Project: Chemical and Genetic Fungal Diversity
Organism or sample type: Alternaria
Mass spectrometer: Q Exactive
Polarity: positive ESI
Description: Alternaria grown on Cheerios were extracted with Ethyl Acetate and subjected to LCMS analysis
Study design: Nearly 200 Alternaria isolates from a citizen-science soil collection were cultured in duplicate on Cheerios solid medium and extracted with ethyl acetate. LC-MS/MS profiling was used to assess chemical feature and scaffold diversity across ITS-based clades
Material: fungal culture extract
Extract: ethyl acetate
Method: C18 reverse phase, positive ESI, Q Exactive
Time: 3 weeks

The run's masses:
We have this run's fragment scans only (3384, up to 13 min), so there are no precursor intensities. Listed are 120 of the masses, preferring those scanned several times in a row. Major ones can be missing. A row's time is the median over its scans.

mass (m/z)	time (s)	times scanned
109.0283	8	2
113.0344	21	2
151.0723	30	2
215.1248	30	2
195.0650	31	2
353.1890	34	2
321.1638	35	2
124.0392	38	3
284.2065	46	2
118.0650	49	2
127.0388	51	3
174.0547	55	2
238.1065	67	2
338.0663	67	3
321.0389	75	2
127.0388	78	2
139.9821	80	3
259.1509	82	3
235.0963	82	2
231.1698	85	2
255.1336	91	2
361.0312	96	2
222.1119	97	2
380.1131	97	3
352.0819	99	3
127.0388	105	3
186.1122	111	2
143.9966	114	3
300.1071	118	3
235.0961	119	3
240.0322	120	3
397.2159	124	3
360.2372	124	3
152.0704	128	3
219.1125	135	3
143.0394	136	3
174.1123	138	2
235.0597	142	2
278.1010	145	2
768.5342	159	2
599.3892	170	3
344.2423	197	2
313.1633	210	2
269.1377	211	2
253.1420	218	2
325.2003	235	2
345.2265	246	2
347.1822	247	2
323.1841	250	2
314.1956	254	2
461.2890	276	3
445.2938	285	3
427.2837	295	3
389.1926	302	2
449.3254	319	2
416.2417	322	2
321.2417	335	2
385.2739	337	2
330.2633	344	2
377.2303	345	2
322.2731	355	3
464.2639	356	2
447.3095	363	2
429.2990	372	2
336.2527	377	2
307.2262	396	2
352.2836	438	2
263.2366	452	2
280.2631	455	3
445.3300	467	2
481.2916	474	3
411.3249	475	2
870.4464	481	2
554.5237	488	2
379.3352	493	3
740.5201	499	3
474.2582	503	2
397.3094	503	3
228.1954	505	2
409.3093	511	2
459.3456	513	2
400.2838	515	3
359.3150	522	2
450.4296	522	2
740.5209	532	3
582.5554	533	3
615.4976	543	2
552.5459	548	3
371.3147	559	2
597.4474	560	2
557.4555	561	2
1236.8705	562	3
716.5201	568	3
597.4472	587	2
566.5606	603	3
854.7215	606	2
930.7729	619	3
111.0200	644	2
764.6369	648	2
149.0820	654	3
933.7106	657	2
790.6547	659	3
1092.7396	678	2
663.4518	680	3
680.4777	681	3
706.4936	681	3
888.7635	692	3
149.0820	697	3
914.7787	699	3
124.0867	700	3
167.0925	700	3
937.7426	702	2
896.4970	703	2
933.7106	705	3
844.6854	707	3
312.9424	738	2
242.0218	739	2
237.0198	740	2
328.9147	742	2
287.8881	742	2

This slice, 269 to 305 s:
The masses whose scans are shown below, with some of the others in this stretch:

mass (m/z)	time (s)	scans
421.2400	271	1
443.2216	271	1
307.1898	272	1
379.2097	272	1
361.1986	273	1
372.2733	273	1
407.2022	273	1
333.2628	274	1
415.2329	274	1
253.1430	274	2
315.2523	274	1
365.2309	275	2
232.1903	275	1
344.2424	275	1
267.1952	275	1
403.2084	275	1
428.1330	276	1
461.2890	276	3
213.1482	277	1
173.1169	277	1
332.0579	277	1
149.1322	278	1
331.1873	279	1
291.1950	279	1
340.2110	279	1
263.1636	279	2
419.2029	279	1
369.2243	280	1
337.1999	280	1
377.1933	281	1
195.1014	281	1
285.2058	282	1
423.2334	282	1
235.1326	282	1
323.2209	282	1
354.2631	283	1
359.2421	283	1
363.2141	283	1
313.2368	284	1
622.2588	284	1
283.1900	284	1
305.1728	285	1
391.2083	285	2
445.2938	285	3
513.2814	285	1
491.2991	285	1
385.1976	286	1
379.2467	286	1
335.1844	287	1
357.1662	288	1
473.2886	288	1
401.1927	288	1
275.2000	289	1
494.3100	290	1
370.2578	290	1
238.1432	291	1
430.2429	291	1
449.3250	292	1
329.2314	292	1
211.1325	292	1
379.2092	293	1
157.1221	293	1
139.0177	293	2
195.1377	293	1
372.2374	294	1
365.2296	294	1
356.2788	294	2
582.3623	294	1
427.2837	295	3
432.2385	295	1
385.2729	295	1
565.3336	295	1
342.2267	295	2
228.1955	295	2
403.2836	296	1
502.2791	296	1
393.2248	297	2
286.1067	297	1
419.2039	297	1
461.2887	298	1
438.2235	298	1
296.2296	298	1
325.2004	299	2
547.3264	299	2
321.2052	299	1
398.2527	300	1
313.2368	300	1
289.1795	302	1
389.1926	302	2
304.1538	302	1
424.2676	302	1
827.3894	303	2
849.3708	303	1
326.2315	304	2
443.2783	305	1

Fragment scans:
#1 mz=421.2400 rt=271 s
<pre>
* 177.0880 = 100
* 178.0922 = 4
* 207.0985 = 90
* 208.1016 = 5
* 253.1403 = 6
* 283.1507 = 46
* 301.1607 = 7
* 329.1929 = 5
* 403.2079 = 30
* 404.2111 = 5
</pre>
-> [M+H]+ of C16H32N6O7, probably COCOCN(COC)c1nc(N(COC)COC)nc(N(COC)COC)n1. Confidence 0.74. Class: Organonitrogen compounds.
Peak assignments:
- m/z 177.0880 C7H9N6+
- m/z 207.0985 C8H11N6O+
- m/z 301.1607 C11H21N6O4+ loss of C5H12O3
- m/z 329.1929 C13H25N6O4+ loss of C3H8O3
Ranked candidates for C16H32N6O7 [M+H]+:
- COCOCN(COC)c1nc(N(COC)COC)nc(N(COC)COC)n1 (74%)
- none of these (26%)

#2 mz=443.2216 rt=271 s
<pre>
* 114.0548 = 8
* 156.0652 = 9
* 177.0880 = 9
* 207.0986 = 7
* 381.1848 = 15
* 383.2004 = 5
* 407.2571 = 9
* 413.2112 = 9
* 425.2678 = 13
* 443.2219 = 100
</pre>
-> Elutes with scan 1, and the two masses fit one molecule, C16H32N6O7, as [M+H]+ there and [M+Na]+ here. [M+Na]+ of C16H32N6O7; a weak lead is COCOCN(COC)c1nc(N(COC)COC)nc(N(COC)COC)n1 or something close to it. Confidence 0.51.
Peak assignments:
- m/z 114.0548 C5H8NO2+
- m/z 156.0652 C7H10NO3+
- m/z 381.1848 C14H26N6NaO5+ loss of C2H6O2
- m/z 383.2004 C14H28N6NaO5+ loss of C2H4O2
- m/z 413.2112 C15H30N6NaO6+ loss of CH2O
- m/z 443.2219 C16H32N6NaO7+ (precursor)
Ranked candidates for C16H32N6O7 [M+Na]+:
- COCOCN(COC)c1nc(N(COC)COC)nc(N(COC)COC)n1 (19%)
- COCN(COC)c1nc(N(COC)COC)nc(N(COC)COCCO)n1 (in silico) (4%)
- none of these (77%)

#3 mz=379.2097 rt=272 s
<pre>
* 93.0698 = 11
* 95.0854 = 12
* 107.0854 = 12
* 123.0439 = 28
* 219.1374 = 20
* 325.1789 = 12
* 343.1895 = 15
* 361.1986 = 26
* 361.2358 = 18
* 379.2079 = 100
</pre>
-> Losses from the precursor: H2O to 361.1986, 2 H2O to 343.1895, 3 H2O to 325.1789. By mass alone: 123.0439 C7H7O2+, 107.0854 C8H11+, 95.0854 C7H11+, 93.0698 C7H9+. No formula scored well. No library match.

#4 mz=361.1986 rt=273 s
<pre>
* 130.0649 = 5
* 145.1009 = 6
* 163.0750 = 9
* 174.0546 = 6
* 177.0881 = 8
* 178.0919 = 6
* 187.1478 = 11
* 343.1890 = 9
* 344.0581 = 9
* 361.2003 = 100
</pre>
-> Likely formula C21H28O5 ([M+H]+, ion C21H29O5+). A better scan would help confirm this. Confidence 0.74.
Peak assignments:
- m/z 145.1009 C11H13+
- m/z 163.0750 C10H11O2+ loss of C11H18O3
- m/z 187.1478 C14H19+ loss of C7H10O5
- m/z 343.1890 C21H27O4+ loss of H2O
- m/z 361.2003 C21H29O5+ (precursor)
Ranked candidates for C21H28O5 [M+H]+:
- TCA 11a, CC(=CCCC(C)C1=CCC2(C)OC3=C(CC12)C(=O)CCC3O)C(=O)O (5%)
- CC(C=O)=CCCC(C)C1=CCC2(C)OC3=C(CC12)C(=O)C(O)CC3O (in silico) (5%)
- Tricycloalternarene N, CC(=CCCC(C)C1=CCC2(C)OC3=C(CC12)C(=O)C(O)CC3)C(=O)O (4%)
- none of these (86%)

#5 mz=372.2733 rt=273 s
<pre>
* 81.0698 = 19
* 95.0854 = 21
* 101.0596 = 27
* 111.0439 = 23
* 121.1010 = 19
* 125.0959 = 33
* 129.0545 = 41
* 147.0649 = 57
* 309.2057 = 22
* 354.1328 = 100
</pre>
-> Ion formula probably C20H38NO5+. A better scan would help confirm this. Confidence 0.84.
Peak assignments:
- m/z 81.0698 C6H9+
- m/z 95.0854 C7H11+
- m/z 101.0596 C5H9O2+
- m/z 111.0439 C6H7O2+
- m/z 125.0959 C8H13O+
- m/z 129.0545 C6H9O3+
- m/z 147.0649 C6H11O4+
- m/z 309.2057 C18H29O4+

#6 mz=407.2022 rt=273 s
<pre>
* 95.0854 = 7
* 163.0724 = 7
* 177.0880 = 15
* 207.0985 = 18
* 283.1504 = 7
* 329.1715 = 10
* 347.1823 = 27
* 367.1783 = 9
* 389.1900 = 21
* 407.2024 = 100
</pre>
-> Likely formula C20H32O7 ([M+Na]+, ion C20H32NaO7+). A better scan would help confirm this. Confidence 0.84.
Peak assignments:
- m/z 95.0854 C7H11+
- m/z 163.0724 C8H12NaO2+
- m/z 177.0880 C9H14NaO2+
- m/z 207.0985 C10H16NaO3+
- m/z 283.1504 C13H24NaO5+ loss of C7H8O2
- m/z 329.1715 C18H26NaO4+ loss of C2H6O3
- m/z 347.1823 C18H28NaO5+ loss of C2H4O2
- m/z 407.2024 C20H32NaO7+ (precursor)

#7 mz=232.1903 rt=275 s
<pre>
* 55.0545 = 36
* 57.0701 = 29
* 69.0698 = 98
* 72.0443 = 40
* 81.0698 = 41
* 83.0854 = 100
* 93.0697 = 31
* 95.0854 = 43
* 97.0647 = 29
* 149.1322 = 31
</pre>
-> The ion is C12H26NO3+. Confidence 0.91.
Peak assignments:
- m/z 55.0545 C4H7+ loss of C8H19NO3
- m/z 57.0701 C4H9+ loss of C8H17NO3
- m/z 69.0698 C5H9+ loss of C7H17NO3
- m/z 72.0443 C3H6NO+ loss of C9H20O2
- m/z 81.0698 C6H9+
- m/z 83.0854 C6H11+ loss of C6H15NO3
- m/z 93.0697 C7H9+
- m/z 95.0854 C7H11+
- m/z 97.0647 C6H9O+
- m/z 149.1322 C11H17+

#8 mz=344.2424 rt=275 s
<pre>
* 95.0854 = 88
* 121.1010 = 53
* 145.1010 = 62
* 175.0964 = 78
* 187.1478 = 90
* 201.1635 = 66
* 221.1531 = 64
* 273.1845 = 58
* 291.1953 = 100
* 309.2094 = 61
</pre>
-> Ion formula probably C18H34NO5+. Confidence 0.57.
Peak assignments:
- m/z 95.0854 C7H11+
- m/z 145.1010 C11H13+
- m/z 175.0964 C8H15O4+ loss of C10H19NO
- m/z 187.1478 C14H19+
- m/z 201.1635 C15H21+
- m/z 273.1845 C18H25O2+
- m/z 291.1953 C18H27O3+ loss of 2 H2O + NH3

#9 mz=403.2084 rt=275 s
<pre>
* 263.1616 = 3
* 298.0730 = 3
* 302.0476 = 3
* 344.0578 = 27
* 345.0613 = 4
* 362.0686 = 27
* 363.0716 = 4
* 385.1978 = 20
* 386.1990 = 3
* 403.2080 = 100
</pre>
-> Likely formula C21H32O6 ([M+Na]+, ion C21H32NaO6+).

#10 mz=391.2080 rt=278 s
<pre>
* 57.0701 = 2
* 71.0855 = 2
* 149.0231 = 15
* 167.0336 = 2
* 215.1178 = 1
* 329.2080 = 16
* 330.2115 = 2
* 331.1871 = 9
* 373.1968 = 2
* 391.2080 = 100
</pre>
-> Likely formula C20H32O6 ([M+Na]+, ion C20H32NaO6+). Confidence 0.83.
Peak assignments:
- m/z 57.0701 C4H9+
- m/z 71.0855 C5H11+
- m/z 149.0231 C8H5O3+
- m/z 167.0336 C8H7O4+
- m/z 329.2080 C19H30NaO3+ loss of CH2O3
- m/z 331.1871 C18H28NaO4+ loss of C2H4O2
- m/z 373.1968 C20H30NaO5+ loss of H2O
- m/z 391.2080 C20H32NaO6+ (precursor)

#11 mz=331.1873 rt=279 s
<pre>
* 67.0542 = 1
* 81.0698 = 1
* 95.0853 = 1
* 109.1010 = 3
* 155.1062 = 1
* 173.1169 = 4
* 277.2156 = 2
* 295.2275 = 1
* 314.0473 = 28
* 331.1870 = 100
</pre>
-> Ion formula probably C18H28NaO4+. A better scan would help confirm this.

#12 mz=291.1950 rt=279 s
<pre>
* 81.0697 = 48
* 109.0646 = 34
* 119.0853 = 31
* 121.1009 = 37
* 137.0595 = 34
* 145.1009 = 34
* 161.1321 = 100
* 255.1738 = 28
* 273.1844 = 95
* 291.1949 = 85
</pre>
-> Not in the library, but it fragments like 6-Oxocativic acid (CC1=CC(=O)C2C(C)(C)CCCC2(C)C1CCC(C)CC(=O)O) offset by -30.0470 = -C2H6. Ion C18H27O3+, neutral C18H26O3. The scaffold is a hypothesis.
Peak assignments:
- m/z 81.0697 C6H9+
- m/z 109.0646 C7H9O+ loss of C11H18O2
- m/z 119.0853 C9H11+ loss of C9H16O3
- m/z 145.1009 C11H13+ loss of C7H14O3
- m/z 161.1321 C12H17+ loss of C6H10O3
- m/z 255.1738 C18H23O+ loss of 2 H2O
- m/z 273.1844 C18H25O2+ loss of H2O
- m/z 291.1949 C18H27O3+ (precursor)

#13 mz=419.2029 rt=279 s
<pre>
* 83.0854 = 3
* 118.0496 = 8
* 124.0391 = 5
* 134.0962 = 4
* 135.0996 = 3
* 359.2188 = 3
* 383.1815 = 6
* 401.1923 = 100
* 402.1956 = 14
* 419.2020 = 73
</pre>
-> Likely formula C21H32O7 ([M+Na]+, ion C21H32NaO7+). Confidence 0.82.
Peak assignments:
- m/z 401.1923 C21H30NaO6+ loss of H2O
- m/z 419.2020 C21H32NaO7+ (precursor)

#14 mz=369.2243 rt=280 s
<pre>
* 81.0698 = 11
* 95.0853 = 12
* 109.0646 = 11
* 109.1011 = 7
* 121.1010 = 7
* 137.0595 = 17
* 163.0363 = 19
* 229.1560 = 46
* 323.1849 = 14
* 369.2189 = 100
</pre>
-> By mass alone: 137.0595 C8H9O2+, 109.1011 C8H13+, 109.0646 C7H9O+, 95.0853 C7H11+, 81.0698 C6H9+. No formula scored well. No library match.

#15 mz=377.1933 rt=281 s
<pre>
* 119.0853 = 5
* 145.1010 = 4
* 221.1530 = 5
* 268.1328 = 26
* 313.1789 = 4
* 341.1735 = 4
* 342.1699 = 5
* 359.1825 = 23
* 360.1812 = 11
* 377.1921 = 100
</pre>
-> Ion formula probably C19H30NaO6+. A better scan would help confirm this.

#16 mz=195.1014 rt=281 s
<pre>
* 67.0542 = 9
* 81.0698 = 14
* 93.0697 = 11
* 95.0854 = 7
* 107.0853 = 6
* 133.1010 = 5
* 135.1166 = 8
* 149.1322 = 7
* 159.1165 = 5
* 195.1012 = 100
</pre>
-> The ion is C11H15O3+. Confidence 1.00.
Peak assignments:
- m/z 67.0542 C5H7+ loss of C6H8O3
- m/z 81.0698 C6H9+ loss of C5H6O3
- m/z 93.0697 C7H9+ loss of C4H6O3
- m/z 95.0854 C7H11+ loss of C4H4O3
- m/z 107.0853 C8H11+ loss of C3H4O3
- m/z 133.1010 C10H13+ loss of CH2O3
- m/z 195.1012 C11H15O3+ (precursor)

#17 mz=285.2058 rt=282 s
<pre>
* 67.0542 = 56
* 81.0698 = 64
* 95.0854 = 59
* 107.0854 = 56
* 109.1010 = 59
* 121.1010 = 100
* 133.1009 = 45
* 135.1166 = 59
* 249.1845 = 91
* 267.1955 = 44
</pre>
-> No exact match. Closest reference: FA 18:2;O3 ([M+H-H2O]+ 311.2217), shifted by -26.0157 (-C2H2). That gives C16H29O4+. The scaffold is a hypothesis.
Peak assignments:
- m/z 67.0542 C5H7+
- m/z 81.0698 C6H9+
- m/z 95.0854 C7H11+ loss of C9H18O4
- m/z 107.0854 C8H11+ loss of C8H18O4
- m/z 109.1010 C8H13+ loss of C8H16O4
- m/z 133.1009 C10H13+
- m/z 135.1166 C10H15+ loss of C6H14O4
- m/z 249.1845 C16H25O2+ loss of 2 H2O
- m/z 267.1955 C16H27O3+ loss of H2O

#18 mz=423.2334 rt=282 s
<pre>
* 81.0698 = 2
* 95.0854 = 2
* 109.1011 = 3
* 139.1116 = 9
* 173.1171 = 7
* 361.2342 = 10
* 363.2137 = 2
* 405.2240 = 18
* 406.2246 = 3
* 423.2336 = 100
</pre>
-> Likely formula C21H36O7 ([M+Na]+, ion C21H36NaO7+). A better scan would help confirm this. Confidence 0.82.
Peak assignments:
- m/z 81.0698 C6H9+
- m/z 95.0854 C7H11+
- m/z 109.1011 C8H13+
- m/z 139.1116 C9H15O+
- m/z 173.1171 C9H17O3+
- m/z 361.2342 C20H34NaO4+ loss of CH2O3
- m/z 363.2137 C19H32NaO5+ loss of C2H4O2
- m/z 405.2240 C21H34NaO6+ loss of H2O
- m/z 423.2336 C21H36NaO7+ (precursor)

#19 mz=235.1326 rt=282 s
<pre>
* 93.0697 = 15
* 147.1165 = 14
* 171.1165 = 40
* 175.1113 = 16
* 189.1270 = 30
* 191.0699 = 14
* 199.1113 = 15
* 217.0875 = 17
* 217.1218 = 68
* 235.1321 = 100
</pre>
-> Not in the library, but it fragments like parthenolide (C=C1C(=O)OC2C1CCC(C)=CCCC1(C)OC21) offset by -14.0157 = -CH2. So [M+H]+ of C14H18O3. Treat the relationship as a lead only.
Peak assignments:
- m/z 93.0697 C7H9+ loss of C7H10O3
- m/z 147.1165 C11H15+ loss of C3H4O3
- m/z 171.1165 C13H15+ loss of CH2O2 + H2O
- m/z 175.1113 C12H15O+ loss of C2H4O2
- m/z 189.1270 C13H17O+ loss of CH2O2
- m/z 199.1113 C14H15O+ loss of 2 H2O
- m/z 217.1218 C14H17O2+ loss of H2O
- m/z 235.1321 C14H19O3+ (precursor)

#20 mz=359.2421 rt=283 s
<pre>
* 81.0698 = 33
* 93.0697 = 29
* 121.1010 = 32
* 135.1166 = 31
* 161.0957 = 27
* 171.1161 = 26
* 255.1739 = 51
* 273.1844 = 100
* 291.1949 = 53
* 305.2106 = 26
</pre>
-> Ion formula probably C19H35O6+. Confidence 0.52.
Peak assignments:
- m/z 81.0698 C6H9+
- m/z 93.0697 C7H9+
- m/z 135.1166 C10H15+
- m/z 161.0957 C11H13O+
- m/z 171.1161 C13H15+
- m/z 255.1739 C18H23O+
- m/z 273.1844 C18H25O2+
- m/z 291.1949 C18H27O3+
- m/z 305.2106 C19H29O3+ loss of 3 H2O

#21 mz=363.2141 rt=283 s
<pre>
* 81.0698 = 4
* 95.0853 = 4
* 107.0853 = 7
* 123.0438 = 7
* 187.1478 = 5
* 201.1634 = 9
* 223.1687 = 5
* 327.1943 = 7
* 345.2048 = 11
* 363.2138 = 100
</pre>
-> Losses from the precursor: H2O to 345.2048, 2 H2O to 327.1943. By mass alone: 123.0438 C7H7O2+, 107.0853 C8H11+, 95.0853 C7H11+, 81.0698 C6H9+. No formula scored well. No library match.

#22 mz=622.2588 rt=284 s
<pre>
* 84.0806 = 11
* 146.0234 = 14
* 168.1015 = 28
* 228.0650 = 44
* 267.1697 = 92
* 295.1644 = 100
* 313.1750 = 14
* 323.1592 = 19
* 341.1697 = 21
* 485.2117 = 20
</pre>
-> By mass alone: 84.0806 C5H10N+. Formula candidates: C29H40N3O12+, score 0.23. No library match.

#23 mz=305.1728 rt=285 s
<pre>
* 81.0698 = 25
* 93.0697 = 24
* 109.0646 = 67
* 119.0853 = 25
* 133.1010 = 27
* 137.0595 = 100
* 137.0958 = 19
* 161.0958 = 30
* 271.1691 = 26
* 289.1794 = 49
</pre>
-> Ion formula probably C16H26NaO4+. Another ion of the same compound would help confirm this. Confidence 0.89.
Peak assignments:
- m/z 81.0698 C6H9+
- m/z 93.0697 C7H9+
- m/z 109.0646 C7H9O+ loss of C9H17NaO3
- m/z 119.0853 C9H11+ loss of C7H15NaO4
- m/z 133.1010 C10H13+ loss of C6H13NaO4
- m/z 137.0595 C8H9O2+ loss of C8H17NaO2
- m/z 137.0958 C9H13O+ loss of C7H13NaO3
- m/z 161.0958 C11H13O+

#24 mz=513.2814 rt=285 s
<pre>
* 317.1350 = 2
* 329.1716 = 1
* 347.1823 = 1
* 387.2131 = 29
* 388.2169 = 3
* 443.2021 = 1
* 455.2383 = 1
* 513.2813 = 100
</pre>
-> Likely formula C28H42O7 ([M+Na]+, ion C28H42NaO7+). Confidence 0.78.
Peak assignments:
- m/z 317.1350 C16H22NaO5+ loss of C12H20O2
- m/z 387.2131 C21H32NaO5+ loss of C7H10O2
- m/z 513.2813 C28H42NaO7+ (precursor)

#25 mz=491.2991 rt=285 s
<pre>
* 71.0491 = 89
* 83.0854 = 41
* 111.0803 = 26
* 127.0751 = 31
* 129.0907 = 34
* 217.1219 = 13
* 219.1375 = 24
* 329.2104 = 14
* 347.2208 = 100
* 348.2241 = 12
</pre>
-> Comes out with scan 24, and together they fit one molecule, C28H42O7, as [M+Na]+ there and [M+H]+ here. The ion is then C28H43O7+.
Peak assignments:
- m/z 71.0491 C4H7O+
- m/z 83.0854 C6H11+
- m/z 111.0803 C7H11O+
- m/z 127.0751 C7H11O2+
- m/z 129.0907 C7H13O2+
- m/z 217.1219 C14H17O2+
- m/z 219.1375 C14H19O2+
- m/z 329.2104 C21H29O3+ loss of C7H14O4
- m/z 347.2208 C21H31O4+ loss of C7H12O3

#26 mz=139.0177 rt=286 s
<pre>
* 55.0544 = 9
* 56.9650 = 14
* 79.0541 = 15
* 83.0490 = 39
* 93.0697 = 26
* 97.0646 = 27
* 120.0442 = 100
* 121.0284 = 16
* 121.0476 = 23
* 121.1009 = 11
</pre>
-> Probably not a sample metabolite as such: calcium adduct ion, CaC4H7N2O+. A better scan would help confirm this. Confidence 0.77.

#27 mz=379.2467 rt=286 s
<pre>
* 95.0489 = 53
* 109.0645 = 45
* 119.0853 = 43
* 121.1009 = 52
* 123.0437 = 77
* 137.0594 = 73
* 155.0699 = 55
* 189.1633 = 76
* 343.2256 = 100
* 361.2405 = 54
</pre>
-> Likely formula C22H34O5 ([M+H]+, ion C22H35O5+). Confidence 0.90. Class: Prenol lipids.
Peak assignments:
- m/z 95.0489 C6H7O+
- m/z 109.0645 C7H9O+
- m/z 119.0853 C9H11+
- m/z 123.0437 C7H7O2+
- m/z 137.0594 C8H9O2+
- m/z 155.0699 C8H11O3+
- m/z 189.1633 C14H21+ loss of C8H14O5
- m/z 343.2256 C22H31O3+ loss of 2 H2O

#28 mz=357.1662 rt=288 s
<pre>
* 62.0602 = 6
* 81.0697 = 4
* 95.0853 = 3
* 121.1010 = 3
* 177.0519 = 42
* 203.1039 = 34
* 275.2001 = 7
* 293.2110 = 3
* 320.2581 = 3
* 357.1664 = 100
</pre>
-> Likely formula C19H26O5 ([M+Na]+, ion C19H26NaO5+). Confidence 0.78.
Peak assignments:
- m/z 81.0697 C6H9+
- m/z 95.0853 C7H11+
- m/z 177.0519 C8H10NaO3+ loss of C11H16O2
- m/z 203.1039 C11H16NaO2+ loss of C8H10O3
- m/z 357.1664 C19H26NaO5+ (precursor)

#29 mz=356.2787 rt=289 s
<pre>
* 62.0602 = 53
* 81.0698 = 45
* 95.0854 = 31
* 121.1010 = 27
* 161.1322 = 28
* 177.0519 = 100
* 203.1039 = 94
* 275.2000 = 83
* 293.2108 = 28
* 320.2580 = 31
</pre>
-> Ion formula probably C20H38NO4+. Confidence 0.82.
Peak assignments:
- m/z 81.0698 C6H9+
- m/z 95.0854 C7H11+
- m/z 161.1322 C12H17+
- m/z 275.2000 C18H27O2+
- m/z 293.2108 C18H29O3+
- m/z 320.2580 C20H34NO2+ loss of 2 H2O

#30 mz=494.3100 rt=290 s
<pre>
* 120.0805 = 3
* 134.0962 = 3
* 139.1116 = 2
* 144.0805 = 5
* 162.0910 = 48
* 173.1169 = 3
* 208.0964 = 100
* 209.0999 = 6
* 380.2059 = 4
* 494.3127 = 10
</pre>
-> Ion formula probably C27H44NO7+. A better scan would help confirm this. Confidence 0.83.
Peak assignments:
- m/z 162.0910 C10H12NO+
- m/z 208.0964 C11H14NO3+
- m/z 380.2059 C20H30NO6+ loss of C7H14O
- m/z 494.3127 C27H44NO7+ (precursor)

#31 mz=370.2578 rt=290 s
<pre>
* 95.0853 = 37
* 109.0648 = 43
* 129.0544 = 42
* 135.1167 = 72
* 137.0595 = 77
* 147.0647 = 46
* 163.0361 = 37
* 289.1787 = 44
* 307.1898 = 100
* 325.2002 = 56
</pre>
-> The ion is C20H36NO5+. Confidence 0.99.
Peak assignments:
- m/z 95.0853 C7H11+
- m/z 109.0648 C7H9O+
- m/z 129.0544 C6H9O3+
- m/z 135.1167 C10H15+
- m/z 137.0595 C8H9O2+
- m/z 147.0647 C6H11O4+
- m/z 289.1787 C18H25O3+
- m/z 307.1898 C18H27O4+
- m/z 325.2002 C18H29O5+ loss of C2H7N

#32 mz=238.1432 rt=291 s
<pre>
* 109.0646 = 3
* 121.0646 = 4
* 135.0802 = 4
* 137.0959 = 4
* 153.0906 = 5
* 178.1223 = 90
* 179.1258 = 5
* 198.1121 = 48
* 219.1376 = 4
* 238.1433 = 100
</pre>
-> Ion formula probably C13H20NO3+. Confidence 0.62.
Peak assignments:
- m/z 121.0646 C8H9O+ loss of C5H11NO2
- m/z 135.0802 C9H11O+ loss of C4H9NO2
- m/z 137.0959 C9H13O+ loss of C4H7NO2
- m/z 153.0906 C9H13O2+ loss of C4H7NO
- m/z 178.1223 C11H16NO+ loss of C2H4O2
- m/z 198.1121 C10H16NO3+ loss of C3H4
- m/z 238.1433 C13H20NO3+ (precursor)

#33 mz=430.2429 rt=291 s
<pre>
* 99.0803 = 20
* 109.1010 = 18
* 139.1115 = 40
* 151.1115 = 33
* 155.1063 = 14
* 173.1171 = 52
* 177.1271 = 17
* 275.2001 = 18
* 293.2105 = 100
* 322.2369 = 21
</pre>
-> Ion formula probably C21H36NO8+. Another ion of the same compound would help confirm this. Confidence 0.77.
Peak assignments:
- m/z 99.0803 C6H11O+
- m/z 109.1010 C8H13+
- m/z 139.1115 C9H15O+
- m/z 151.1115 C10H15O+
- m/z 155.1063 C9H15O2+
- m/z 173.1171 C9H17O3+
- m/z 177.1271 C12H17O+
- m/z 275.2001 C18H27O2+ loss of C3H9NO6
- m/z 293.2105 C18H29O3+ loss of C3H7NO5
- m/z 322.2369 C19H32NO3+ loss of C2H4O5

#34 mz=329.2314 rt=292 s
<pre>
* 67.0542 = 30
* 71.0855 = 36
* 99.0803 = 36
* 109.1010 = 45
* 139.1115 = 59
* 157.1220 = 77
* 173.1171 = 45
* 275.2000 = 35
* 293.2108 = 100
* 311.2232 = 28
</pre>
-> Likely formula C18H32O5 ([M+H]+, ion C18H33O5+). Confidence 0.83.
Peak assignments:
- m/z 67.0542 C5H7+
- m/z 71.0855 C5H11+
- m/z 99.0803 C6H11O+
- m/z 109.1010 C8H13+
- m/z 139.1115 C9H15O+ loss of C9H18O4
- m/z 157.1220 C9H17O2+ loss of C9H16O3
- m/z 173.1171 C9H17O3+ loss of C9H16O2
- m/z 275.2000 C18H27O2+ loss of 3 H2O
- m/z 293.2108 C18H29O3+ loss of 2 H2O

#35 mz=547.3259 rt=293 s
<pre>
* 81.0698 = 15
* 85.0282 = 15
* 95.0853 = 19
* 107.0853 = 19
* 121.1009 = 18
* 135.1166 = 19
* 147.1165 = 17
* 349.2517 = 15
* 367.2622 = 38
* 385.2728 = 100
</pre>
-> Likely formula C31H46O8 ([M+H]+, ion C31H47O8+). Confidence 0.85.
Peak assignments:
- m/z 81.0698 C6H9+
- m/z 85.0282 C4H5O2+
- m/z 95.0853 C7H11+
- m/z 107.0853 C8H11+
- m/z 135.1166 C10H15+
- m/z 147.1165 C11H15+
- m/z 349.2517 C25H33O+ loss of C6H14O7
- m/z 367.2622 C25H35O2+ loss of C6H12O6
- m/z 385.2728 C25H37O3+ loss of C6H10O5

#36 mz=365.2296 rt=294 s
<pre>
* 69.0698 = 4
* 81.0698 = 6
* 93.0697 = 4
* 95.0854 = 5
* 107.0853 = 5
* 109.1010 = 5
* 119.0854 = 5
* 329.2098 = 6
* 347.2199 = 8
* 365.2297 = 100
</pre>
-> Likely formula C21H32O5 ([M+H]+, ion C21H33O5+). Confidence 0.78. Class: Prenol lipids.
Peak assignments:
- m/z 69.0698 C5H9+
- m/z 81.0698 C6H9+
- m/z 93.0697 C7H9+
- m/z 95.0854 C7H11+
- m/z 107.0853 C8H11+
- m/z 109.1010 C8H13+
- m/z 119.0854 C9H11+
- m/z 329.2098 C21H29O3+ loss of 2 H2O
- m/z 347.2199 C21H31O4+ loss of H2O
- m/z 365.2297 C21H33O5+ (precursor)

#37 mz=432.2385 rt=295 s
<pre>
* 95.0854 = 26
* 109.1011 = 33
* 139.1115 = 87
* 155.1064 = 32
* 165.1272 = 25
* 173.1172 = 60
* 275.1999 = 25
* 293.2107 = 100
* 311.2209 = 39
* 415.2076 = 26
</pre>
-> Ion formula probably C24H34NO6+. A better scan would help confirm this. Confidence 0.80.
Peak assignments:
- m/z 95.0854 C7H11+
- m/z 109.1011 C8H13+
- m/z 139.1115 C9H15O+
- m/z 155.1064 C9H15O2+
- m/z 165.1272 C11H17O+
- m/z 173.1172 C9H17O3+
- m/z 275.1999 C18H27O2+ loss of C6H7NO4
- m/z 293.2107 C18H29O3+ loss of C6H5NO3
- m/z 311.2209 C18H31O4+ loss of C6H3NO2

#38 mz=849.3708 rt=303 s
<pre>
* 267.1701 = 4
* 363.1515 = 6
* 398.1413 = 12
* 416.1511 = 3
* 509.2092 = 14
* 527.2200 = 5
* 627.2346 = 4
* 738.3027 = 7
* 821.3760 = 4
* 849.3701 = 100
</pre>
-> Losses from the precursor: CO to 821.3760. No formula scored well. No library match.

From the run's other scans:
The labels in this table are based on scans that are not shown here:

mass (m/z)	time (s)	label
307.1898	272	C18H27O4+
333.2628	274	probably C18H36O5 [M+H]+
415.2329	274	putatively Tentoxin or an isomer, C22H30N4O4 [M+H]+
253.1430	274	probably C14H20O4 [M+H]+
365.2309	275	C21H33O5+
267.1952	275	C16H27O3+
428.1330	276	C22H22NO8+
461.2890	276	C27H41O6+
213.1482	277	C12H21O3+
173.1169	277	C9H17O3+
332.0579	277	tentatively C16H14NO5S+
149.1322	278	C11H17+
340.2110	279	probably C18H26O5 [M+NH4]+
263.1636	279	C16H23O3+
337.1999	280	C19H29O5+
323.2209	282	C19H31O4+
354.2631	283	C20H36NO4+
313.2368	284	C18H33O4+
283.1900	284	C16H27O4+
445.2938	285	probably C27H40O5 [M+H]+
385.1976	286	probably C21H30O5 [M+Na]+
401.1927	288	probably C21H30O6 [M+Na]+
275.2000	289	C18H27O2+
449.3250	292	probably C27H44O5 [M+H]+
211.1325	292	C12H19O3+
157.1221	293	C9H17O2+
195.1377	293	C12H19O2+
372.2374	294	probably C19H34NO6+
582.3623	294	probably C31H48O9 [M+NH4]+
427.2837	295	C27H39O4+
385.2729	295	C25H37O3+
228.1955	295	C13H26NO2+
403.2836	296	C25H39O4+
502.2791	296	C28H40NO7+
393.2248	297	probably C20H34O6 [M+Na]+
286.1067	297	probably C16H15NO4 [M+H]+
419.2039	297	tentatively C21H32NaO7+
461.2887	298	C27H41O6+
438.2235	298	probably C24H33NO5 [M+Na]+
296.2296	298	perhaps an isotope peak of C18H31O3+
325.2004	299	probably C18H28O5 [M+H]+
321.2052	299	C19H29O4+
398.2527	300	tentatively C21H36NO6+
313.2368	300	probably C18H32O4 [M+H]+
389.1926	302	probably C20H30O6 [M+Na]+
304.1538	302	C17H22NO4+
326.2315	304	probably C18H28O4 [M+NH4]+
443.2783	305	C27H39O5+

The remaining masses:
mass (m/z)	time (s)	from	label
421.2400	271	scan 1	likely COCOCN(COC)c1nc(N(COC)COC)nc(N(COC)COC)n1, C16H32N6O7 [M+H]+, usually a lab contaminant
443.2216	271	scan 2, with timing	probably [M+Na]+ of the molecule that gives 421.2400 (likely COCOCN(COC)c1nc(N(COC)COC)nc(N(COC)COC)n1), usually a lab contaminant
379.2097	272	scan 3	unassigned
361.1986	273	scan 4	probably C21H28O5 [M+H]+
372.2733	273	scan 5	tentatively C20H38NO5+
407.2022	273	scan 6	probably C20H32O7 [M+Na]+
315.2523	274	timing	probably [M+H-H2O]+ of the molecule that gives 333.2628 (C18H36O5)
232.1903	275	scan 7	C12H26NO3+
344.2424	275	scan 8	tentatively C18H34NO5+
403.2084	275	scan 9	probably C21H32O6 [M+Na]+
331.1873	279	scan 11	tentatively C18H28NaO4+
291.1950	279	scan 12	C18H27O3+
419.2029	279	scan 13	probably C21H32O7 [M+Na]+
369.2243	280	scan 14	unassigned
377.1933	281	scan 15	tentatively C19H30NaO6+
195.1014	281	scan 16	C11H15O3+
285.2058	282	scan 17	C16H29O4+
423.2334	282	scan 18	probably C21H36O7 [M+Na]+
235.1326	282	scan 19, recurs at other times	probably C14H18O3 [M+H]+ (perhaps background, or a peak's tail)
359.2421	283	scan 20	tentatively C19H35O6+
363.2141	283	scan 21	unassigned
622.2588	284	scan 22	unassigned
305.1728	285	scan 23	tentatively C16H26NaO4+
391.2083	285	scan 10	probably C20H32O6 [M+Na]+
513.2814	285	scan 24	probably C28H42O7 [M+Na]+
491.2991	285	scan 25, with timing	probably [M+H]+ of the molecule that gives 513.2814 (C28H42O7)
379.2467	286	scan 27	probably C22H34O5 [M+H]+
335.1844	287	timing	probably [M+H]+ of the molecule that gives 357.1662 (C19H26O5)
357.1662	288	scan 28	probably C19H26O5 [M+Na]+
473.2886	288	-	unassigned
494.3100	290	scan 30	tentatively C27H44NO7+
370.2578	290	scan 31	C20H36NO5+
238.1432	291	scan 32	tentatively C13H20NO3+
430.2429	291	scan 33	tentatively C21H36NO8+
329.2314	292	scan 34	probably C18H32O5 [M+H]+
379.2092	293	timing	probably [M+H]+ of the molecule that gives 401.1927 (C21H30O6)
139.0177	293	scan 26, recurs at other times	probably a calcium adduct ion (perhaps background, or a peak's tail)
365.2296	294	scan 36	probably C21H32O5 [M+H]+
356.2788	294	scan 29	tentatively C20H38NO4+
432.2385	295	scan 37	tentatively C24H34NO6+
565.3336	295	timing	probably [M+H]+ of the molecule that gives 582.3623 (C31H48O9)
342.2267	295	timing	probably [M+NH4]+ of the molecule that gives 325.2004 (C18H28O5)
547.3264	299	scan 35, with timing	probably [M+H-H2O]+ of the molecule that gives 582.3623 (C31H48O9)
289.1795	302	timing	probably [M+H-2H2O]+ of the molecule that gives 325.2004 (C18H28O5)
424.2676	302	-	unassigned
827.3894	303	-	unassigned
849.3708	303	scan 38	unassigned

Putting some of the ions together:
- At 271 s, 2 masses probably come from one molecule, likely COCOCN(COC)c1nc(N(COC)COC)nc(N(COC)COC)n1 (C16H32N6O7), usually a lab contaminant: 421.2400 [M+H]+ and 443.2216 [M+Na]+.
- At 274 s, 2 masses probably come from one molecule, C18H36O5: 333.2628 [M+H]+ and 315.2523 [M+H-H2O]+.
- At 285 s, 2 masses probably come from one molecule, C28H42O7: 513.2814 [M+Na]+ and 491.2991 [M+H]+.
- At 288 s, 2 masses probably come from one molecule, C19H26O5: 357.1662 [M+Na]+ and 335.1844 [M+H]+.
- At 288 s, 2 masses probably come from one molecule, C21H30O6: 401.1927 [M+Na]+ and 379.2092 [M+H]+.
- At 294 s, 3 masses probably come from one molecule, C31H48O9: 582.3623 [M+NH4]+, 565.3336 [M+H]+ and 547.3264 [M+H-H2O]+.
- At 299 s, 3 masses probably come from one molecule, C18H28O5: 325.2004 [M+H]+, 342.2267 [M+NH4]+ and 289.1795 [M+H-2H2O]+.